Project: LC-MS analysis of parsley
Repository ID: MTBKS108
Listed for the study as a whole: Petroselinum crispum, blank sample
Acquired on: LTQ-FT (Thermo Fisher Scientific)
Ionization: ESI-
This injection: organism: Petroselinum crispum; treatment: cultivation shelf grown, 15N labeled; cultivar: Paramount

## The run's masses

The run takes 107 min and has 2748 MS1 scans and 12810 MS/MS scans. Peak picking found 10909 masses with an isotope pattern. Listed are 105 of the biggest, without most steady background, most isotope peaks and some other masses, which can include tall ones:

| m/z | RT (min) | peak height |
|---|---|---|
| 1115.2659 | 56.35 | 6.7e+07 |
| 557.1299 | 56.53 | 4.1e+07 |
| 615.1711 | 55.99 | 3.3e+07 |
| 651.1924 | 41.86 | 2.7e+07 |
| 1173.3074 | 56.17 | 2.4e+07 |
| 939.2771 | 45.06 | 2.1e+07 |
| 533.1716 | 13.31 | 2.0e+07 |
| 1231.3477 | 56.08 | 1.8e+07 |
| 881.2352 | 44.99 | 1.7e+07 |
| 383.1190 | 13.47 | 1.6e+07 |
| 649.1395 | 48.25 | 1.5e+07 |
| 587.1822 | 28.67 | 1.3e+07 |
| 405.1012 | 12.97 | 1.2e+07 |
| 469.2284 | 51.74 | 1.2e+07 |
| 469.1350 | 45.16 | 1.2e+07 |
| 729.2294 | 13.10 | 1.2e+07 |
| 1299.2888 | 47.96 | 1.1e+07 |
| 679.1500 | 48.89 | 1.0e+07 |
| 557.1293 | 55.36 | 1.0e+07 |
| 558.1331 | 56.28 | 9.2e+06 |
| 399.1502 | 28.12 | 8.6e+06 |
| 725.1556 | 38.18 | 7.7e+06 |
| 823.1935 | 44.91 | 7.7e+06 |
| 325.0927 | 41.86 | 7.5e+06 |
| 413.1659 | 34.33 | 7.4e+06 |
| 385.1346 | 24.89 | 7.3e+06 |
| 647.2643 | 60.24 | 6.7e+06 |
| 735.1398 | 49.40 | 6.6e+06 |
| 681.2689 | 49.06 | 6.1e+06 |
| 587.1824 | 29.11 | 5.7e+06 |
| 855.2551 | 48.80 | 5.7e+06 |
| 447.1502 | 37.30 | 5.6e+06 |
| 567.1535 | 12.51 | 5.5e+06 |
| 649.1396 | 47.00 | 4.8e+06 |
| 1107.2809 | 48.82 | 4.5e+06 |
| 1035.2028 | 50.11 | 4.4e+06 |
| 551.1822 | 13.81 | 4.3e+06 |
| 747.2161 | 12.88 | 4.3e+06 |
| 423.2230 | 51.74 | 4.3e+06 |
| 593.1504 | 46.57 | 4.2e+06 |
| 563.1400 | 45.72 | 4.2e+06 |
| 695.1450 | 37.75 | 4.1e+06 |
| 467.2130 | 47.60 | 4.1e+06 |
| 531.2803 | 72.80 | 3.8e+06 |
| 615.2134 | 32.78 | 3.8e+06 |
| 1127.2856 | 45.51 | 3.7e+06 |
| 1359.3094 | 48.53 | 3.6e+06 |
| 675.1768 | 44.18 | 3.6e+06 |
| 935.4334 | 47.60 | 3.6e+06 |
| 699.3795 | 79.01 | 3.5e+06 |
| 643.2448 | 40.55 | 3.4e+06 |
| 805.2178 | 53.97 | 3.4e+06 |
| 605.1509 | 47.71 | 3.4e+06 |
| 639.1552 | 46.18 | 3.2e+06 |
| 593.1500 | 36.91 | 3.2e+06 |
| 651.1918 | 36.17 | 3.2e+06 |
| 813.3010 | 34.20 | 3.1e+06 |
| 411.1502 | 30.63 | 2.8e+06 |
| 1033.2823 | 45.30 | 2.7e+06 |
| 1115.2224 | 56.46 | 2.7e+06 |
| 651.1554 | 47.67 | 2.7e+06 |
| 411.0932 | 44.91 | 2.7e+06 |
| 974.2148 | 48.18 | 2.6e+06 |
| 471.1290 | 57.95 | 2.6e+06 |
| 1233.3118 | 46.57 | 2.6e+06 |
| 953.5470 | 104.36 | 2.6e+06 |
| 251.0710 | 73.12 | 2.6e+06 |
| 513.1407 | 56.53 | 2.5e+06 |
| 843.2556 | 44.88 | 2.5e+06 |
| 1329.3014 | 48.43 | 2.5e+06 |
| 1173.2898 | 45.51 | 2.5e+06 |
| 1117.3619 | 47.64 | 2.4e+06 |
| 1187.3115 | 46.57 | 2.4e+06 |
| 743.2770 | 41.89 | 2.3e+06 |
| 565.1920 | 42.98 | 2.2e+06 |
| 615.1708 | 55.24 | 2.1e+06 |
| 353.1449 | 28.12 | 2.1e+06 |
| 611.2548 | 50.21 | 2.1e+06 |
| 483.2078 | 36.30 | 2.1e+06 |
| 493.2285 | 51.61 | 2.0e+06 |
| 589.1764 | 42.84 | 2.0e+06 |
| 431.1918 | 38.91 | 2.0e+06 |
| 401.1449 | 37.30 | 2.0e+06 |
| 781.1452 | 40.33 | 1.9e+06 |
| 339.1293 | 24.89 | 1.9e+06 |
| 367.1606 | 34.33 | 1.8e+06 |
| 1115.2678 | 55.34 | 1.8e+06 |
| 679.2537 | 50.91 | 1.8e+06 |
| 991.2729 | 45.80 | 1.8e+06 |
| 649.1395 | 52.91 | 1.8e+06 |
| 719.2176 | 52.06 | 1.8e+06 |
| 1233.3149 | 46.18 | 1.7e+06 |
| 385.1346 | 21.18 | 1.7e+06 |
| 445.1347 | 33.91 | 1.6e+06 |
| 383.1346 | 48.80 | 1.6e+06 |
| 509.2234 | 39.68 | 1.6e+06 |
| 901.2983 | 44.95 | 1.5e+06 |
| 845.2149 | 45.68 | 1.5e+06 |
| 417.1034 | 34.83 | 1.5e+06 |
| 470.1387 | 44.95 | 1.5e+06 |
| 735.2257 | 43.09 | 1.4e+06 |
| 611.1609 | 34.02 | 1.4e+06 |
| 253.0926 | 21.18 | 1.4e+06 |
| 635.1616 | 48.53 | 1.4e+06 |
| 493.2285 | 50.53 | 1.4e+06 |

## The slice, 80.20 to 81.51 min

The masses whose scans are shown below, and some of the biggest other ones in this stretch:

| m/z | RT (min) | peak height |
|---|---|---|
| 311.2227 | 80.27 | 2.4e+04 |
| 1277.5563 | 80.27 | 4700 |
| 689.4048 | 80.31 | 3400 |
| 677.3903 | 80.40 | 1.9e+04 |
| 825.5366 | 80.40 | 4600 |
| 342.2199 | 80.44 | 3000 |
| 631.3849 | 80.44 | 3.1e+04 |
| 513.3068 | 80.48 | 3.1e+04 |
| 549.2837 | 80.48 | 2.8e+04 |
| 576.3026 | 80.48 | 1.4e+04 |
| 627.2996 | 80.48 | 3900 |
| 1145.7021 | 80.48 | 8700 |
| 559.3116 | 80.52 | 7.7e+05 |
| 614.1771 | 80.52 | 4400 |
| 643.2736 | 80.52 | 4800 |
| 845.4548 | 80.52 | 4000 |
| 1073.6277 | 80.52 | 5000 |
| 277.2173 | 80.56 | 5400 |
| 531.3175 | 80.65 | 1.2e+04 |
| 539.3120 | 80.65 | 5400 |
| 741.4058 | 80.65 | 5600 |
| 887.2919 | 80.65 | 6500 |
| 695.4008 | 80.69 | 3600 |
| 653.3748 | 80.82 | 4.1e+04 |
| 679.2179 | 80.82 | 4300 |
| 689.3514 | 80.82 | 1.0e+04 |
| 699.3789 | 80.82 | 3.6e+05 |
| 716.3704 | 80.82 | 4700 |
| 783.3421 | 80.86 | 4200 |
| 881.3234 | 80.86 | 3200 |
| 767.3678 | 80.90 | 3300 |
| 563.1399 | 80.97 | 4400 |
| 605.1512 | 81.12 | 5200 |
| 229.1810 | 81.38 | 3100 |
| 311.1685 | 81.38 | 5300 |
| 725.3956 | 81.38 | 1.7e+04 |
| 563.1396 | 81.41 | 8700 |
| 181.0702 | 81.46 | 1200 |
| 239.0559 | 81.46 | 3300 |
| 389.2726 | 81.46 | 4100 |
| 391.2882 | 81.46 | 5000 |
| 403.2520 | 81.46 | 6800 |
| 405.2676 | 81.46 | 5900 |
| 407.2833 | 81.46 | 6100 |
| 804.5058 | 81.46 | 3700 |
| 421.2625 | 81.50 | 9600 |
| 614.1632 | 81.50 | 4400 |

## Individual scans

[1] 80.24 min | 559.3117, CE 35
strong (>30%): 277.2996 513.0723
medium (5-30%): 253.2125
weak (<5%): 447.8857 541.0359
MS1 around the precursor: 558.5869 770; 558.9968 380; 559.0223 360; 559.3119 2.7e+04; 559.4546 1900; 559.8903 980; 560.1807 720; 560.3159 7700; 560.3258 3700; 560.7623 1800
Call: Ion formula probably C28H47O11-. Much of the strong signal is not assigned to this ion.

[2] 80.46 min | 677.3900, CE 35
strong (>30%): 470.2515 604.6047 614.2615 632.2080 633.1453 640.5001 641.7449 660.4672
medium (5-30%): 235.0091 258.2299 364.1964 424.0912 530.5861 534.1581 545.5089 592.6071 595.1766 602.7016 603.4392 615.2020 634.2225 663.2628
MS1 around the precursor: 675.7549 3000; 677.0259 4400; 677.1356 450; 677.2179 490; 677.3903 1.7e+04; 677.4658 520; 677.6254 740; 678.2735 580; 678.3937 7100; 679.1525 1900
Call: Ion formula probably C37H57O11-. Much of the strong signal is not assigned to this ion.

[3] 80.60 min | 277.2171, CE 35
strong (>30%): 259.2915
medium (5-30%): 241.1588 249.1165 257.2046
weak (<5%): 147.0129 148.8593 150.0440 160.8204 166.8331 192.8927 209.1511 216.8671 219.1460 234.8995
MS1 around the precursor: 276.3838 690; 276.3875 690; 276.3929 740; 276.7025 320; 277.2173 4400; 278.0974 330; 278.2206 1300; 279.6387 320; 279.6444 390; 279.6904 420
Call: Ion formula probably C18H29O2-. Much of the strong signal is not assigned to this ion.

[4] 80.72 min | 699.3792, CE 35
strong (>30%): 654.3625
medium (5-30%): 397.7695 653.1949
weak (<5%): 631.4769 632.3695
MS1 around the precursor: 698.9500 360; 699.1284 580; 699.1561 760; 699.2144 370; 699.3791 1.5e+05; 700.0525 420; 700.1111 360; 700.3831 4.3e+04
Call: Candidate ion formulas, none certain: C43H50F3N2O3-, score 0.81.

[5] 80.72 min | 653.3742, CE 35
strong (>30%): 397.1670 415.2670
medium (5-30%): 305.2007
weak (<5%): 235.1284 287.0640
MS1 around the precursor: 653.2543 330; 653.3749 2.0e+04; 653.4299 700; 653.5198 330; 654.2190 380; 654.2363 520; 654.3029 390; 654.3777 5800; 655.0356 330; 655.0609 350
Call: Candidate ion formulas, none certain: C42H51F2N2S-, score 0.19.

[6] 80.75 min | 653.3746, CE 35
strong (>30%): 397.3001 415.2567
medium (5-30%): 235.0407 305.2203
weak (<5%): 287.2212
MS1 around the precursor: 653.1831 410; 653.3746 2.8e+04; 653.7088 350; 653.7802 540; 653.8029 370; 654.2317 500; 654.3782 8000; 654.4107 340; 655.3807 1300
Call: Candidate ion formulas, none certain: C25H58N4O13P-, score 0.35.

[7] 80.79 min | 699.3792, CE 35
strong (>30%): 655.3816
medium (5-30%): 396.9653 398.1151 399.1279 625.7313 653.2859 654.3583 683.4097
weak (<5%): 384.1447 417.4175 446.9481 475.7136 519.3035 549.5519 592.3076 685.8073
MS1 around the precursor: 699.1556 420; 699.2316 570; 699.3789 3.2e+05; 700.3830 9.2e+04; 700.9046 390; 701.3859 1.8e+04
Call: Precursor loses CH3NO to 654.3583. Candidate ion formulas, none certain: C45H51N2O5-, score 0.14.

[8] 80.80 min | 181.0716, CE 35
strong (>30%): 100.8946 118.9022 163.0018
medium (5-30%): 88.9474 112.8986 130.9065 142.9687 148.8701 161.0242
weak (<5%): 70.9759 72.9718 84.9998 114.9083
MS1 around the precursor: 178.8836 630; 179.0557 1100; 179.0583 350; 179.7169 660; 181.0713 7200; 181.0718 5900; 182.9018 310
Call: Ion formula probably C6H13O6-. Much of the strong signal is not assigned to this ion.

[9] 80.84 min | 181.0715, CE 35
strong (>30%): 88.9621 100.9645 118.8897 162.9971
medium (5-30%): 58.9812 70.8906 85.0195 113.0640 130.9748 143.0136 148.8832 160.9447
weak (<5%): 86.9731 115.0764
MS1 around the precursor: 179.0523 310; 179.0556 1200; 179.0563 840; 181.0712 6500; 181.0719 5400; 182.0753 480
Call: Ion formula probably C6H13O6-. A better scan would help confirm this. Much of the strong signal is not assigned to this ion.

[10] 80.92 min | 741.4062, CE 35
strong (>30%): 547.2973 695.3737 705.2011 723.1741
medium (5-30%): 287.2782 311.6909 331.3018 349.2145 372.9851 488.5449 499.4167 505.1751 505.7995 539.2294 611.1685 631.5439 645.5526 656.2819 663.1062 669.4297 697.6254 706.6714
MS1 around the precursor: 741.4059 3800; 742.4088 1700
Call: Ion formula probably C38H61O14-. Much of the strong signal is not assigned to this ion.

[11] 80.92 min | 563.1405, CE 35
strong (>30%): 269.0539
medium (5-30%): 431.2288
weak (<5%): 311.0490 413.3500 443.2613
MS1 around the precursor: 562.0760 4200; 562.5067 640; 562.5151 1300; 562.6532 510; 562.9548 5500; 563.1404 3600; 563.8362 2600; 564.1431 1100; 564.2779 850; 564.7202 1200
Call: Ion formula probably C26H27O14-. A better scan would help confirm this. The spectrum may be mixed.

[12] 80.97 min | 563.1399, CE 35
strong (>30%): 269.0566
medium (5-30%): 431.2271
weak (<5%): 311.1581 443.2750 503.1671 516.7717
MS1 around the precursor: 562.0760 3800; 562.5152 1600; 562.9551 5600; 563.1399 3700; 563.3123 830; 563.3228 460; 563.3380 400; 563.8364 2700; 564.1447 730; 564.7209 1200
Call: Ion formula probably C26H27O14-. A better scan would help confirm this. Much of the strong signal is not assigned to this ion. The spectrum may be mixed.

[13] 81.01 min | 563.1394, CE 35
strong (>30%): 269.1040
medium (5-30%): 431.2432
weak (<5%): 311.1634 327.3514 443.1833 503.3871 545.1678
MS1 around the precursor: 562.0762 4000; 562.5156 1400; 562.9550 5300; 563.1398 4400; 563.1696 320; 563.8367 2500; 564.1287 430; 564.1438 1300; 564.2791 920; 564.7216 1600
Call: Ion formula C26H27O14-; adduct and structure open. A better scan would help confirm this. The spectrum may be mixed.
Structure candidates for C26H28O14 [M-H]-, most likely first: Schaftoside, O=c1cc(-c2ccc(O)cc2)oc2c(C3OCC(O)C(O)C3O)c(O)c(C3OC(CO)C(O)C(O)C3O)c(O)c12, p=0.21 | Apiin, O=c1cc(-c2ccc(O)cc2)oc2cc(OC3OC(CO)C(O)C(O)C3OC3OCC(O)(CO)C3O)cc(O)c12, p=0.04 | other, p=0.75
Peak formulas, by exact mass: m/z 269.1040 C13H17O6-

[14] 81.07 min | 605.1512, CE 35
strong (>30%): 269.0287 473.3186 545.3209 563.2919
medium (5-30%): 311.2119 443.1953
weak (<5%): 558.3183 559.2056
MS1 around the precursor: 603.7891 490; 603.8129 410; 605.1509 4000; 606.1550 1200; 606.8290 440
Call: Ion formula probably C28H29O15-. A better scan would help confirm this. Much of the strong signal is not assigned to this ion.

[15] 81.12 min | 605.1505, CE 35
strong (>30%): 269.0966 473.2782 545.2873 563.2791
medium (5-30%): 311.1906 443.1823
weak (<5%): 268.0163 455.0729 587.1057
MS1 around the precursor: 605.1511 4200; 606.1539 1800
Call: Ion formula probably C28H29O15-. A better scan would help confirm this. Much of the strong signal is not assigned to this ion.

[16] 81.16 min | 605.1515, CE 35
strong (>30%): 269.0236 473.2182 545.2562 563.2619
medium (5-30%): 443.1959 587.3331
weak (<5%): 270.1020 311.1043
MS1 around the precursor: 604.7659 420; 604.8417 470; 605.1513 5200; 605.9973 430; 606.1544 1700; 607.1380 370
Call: Ion formula probably C28H29O15-. A better scan would help confirm this. Much of the strong signal is not assigned to this ion.

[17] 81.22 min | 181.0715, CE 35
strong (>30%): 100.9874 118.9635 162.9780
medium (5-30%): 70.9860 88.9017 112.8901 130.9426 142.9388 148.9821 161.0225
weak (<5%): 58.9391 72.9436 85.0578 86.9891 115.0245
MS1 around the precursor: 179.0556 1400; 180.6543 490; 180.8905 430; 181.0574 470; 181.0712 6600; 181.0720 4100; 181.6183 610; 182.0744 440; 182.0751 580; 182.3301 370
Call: Ion formula probably C6H13O6-. Much of the strong signal is not assigned to this ion.

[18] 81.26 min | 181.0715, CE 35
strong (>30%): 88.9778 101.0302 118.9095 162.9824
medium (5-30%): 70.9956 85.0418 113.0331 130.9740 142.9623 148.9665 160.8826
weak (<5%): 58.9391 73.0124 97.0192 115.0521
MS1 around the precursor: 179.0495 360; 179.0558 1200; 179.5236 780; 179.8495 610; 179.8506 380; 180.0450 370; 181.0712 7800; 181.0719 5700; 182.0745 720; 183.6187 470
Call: Ion formula probably C6H13O6-. A better scan would help confirm this. Much of the strong signal is not assigned to this ion.

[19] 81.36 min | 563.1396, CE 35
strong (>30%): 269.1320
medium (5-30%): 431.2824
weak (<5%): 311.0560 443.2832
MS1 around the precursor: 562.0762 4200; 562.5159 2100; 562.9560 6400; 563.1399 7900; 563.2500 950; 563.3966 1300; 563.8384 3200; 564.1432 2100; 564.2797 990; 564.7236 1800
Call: Ion formula C26H27O14-; adduct and structure open. A better scan would help confirm this. The spectrum may be mixed.

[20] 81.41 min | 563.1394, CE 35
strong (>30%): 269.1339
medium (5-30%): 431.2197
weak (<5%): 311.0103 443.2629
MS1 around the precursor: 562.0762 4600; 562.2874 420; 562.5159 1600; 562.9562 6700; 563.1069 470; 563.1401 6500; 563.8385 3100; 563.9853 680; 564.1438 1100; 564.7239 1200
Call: Ion C26H27O14-, likely [M-H]- of C26H28O14; structure open. A better scan would help confirm this. The spectrum may be mixed.
Structure candidates for C26H28O14 [M-H]-, most likely first: Apiin, O=c1cc(-c2ccc(O)cc2)oc2cc(OC3OC(CO)C(O)C(O)C3OC3OCC(O)(CO)C3O)cc(O)c12, p=0.28 | O=c1cc(-c2ccc(O)cc2)oc2cc(OC3OC(CO)C(OC4OCC(O)(CO)C4O)C(O)C3O)cc(O)c12, p=0.07 | O=c1cc(-c2ccc(OC3OC(CO)C(OC4OC(CO)C(O)C4O)C(O)C3O)cc2)oc2cc(O)cc(O)c12, p=0.05 | lucidin 3-O-beta-primveroside, O=C1c2ccccc2C(=O)c2c1cc(OC1OC(COC3OCC(O)C(O)C3O)C(O)C(O)C1O)c(CO)c2O, p=0.04 | O=c1cc(-c2ccc(O)cc2)oc2cc(OC3OC(CO)C(O)C(O)C3OC3OCC(O)C(O)C3O)cc(O)c12, p=0.04 | other, p=0.52
Peak formulas, by exact mass: m/z 269.1339 C21H17-

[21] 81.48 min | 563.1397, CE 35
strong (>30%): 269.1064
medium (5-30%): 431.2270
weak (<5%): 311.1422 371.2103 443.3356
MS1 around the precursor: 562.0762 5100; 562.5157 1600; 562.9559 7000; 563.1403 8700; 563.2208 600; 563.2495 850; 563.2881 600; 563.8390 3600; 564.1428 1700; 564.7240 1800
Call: Ion formula C26H27O14-; adduct and structure open. A better scan would help confirm this. Much of the strong signal is not assigned to this ion. The spectrum may be mixed.

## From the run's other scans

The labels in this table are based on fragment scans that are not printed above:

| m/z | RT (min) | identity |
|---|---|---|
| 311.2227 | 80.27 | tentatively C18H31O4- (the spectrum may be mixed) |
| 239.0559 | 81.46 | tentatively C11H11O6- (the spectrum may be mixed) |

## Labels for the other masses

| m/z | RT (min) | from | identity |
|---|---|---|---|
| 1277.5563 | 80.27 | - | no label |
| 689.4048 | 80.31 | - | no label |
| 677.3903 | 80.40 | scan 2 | tentatively C37H57O11- (the spectrum may be mixed) |
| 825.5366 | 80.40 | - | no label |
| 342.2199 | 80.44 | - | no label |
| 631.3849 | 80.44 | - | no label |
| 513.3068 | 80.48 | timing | probably [M-H]- of the molecule that gives 559.3116 (tentatively C27H46O9) |
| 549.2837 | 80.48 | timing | probably [M+Cl]- of the molecule that gives 559.3116 (tentatively C27H46O9) |
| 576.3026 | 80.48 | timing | probably [M+NO3]- of the molecule that gives 559.3116 (tentatively C27H46O9) |
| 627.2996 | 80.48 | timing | probably [M+HCOO+HCOONa]- of the molecule that gives 559.3116 (tentatively C27H46O9) |
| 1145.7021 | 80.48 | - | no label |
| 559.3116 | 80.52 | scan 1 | tentatively C28H47O11- (the spectrum may be mixed), which with 513.3068, 549.2837, 576.3026 and 627.2996 fits [M+HCOO]- of C27H46O9 |
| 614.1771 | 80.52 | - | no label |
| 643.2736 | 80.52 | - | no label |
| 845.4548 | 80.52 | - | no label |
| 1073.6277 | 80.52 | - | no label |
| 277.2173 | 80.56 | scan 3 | tentatively C18H29O2- (the spectrum may be mixed) |
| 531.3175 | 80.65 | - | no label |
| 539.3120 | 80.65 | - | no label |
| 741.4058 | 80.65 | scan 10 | tentatively C38H61O14- (the spectrum may be mixed) |
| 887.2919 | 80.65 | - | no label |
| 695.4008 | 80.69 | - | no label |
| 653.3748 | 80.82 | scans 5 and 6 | no label |
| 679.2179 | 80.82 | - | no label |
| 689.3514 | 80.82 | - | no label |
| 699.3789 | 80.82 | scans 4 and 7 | no label |
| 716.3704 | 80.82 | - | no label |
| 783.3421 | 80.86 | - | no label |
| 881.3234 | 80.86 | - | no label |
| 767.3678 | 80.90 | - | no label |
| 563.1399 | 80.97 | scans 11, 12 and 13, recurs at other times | tentatively C26H27O14- (the spectrum may be mixed) (perhaps background, or a peak's tail) |
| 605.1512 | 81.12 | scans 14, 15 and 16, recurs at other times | tentatively C28H29O15- (the spectrum may be mixed) (perhaps background, or a peak's tail) |
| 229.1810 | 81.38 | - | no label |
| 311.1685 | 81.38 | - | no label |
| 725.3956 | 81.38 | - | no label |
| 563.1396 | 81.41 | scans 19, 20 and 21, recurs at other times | probably C26H28O14 [M-H]- (the spectrum may be mixed) (perhaps background, or a peak's tail) |
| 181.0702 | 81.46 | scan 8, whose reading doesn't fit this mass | no label |
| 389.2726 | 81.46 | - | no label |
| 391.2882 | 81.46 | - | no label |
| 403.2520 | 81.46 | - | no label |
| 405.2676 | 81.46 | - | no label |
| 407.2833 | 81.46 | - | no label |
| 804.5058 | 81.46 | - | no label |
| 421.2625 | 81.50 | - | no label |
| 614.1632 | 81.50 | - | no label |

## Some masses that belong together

- At 80.52 min, 5 masses probably come from one molecule, C27H46O9: 559.3116 [M+HCOO]-, 513.3068 [M-H]-, 549.2837 [M+Cl]-, 576.3026 [M+NO3]- and 627.2996 [M+HCOO+HCOONa]-.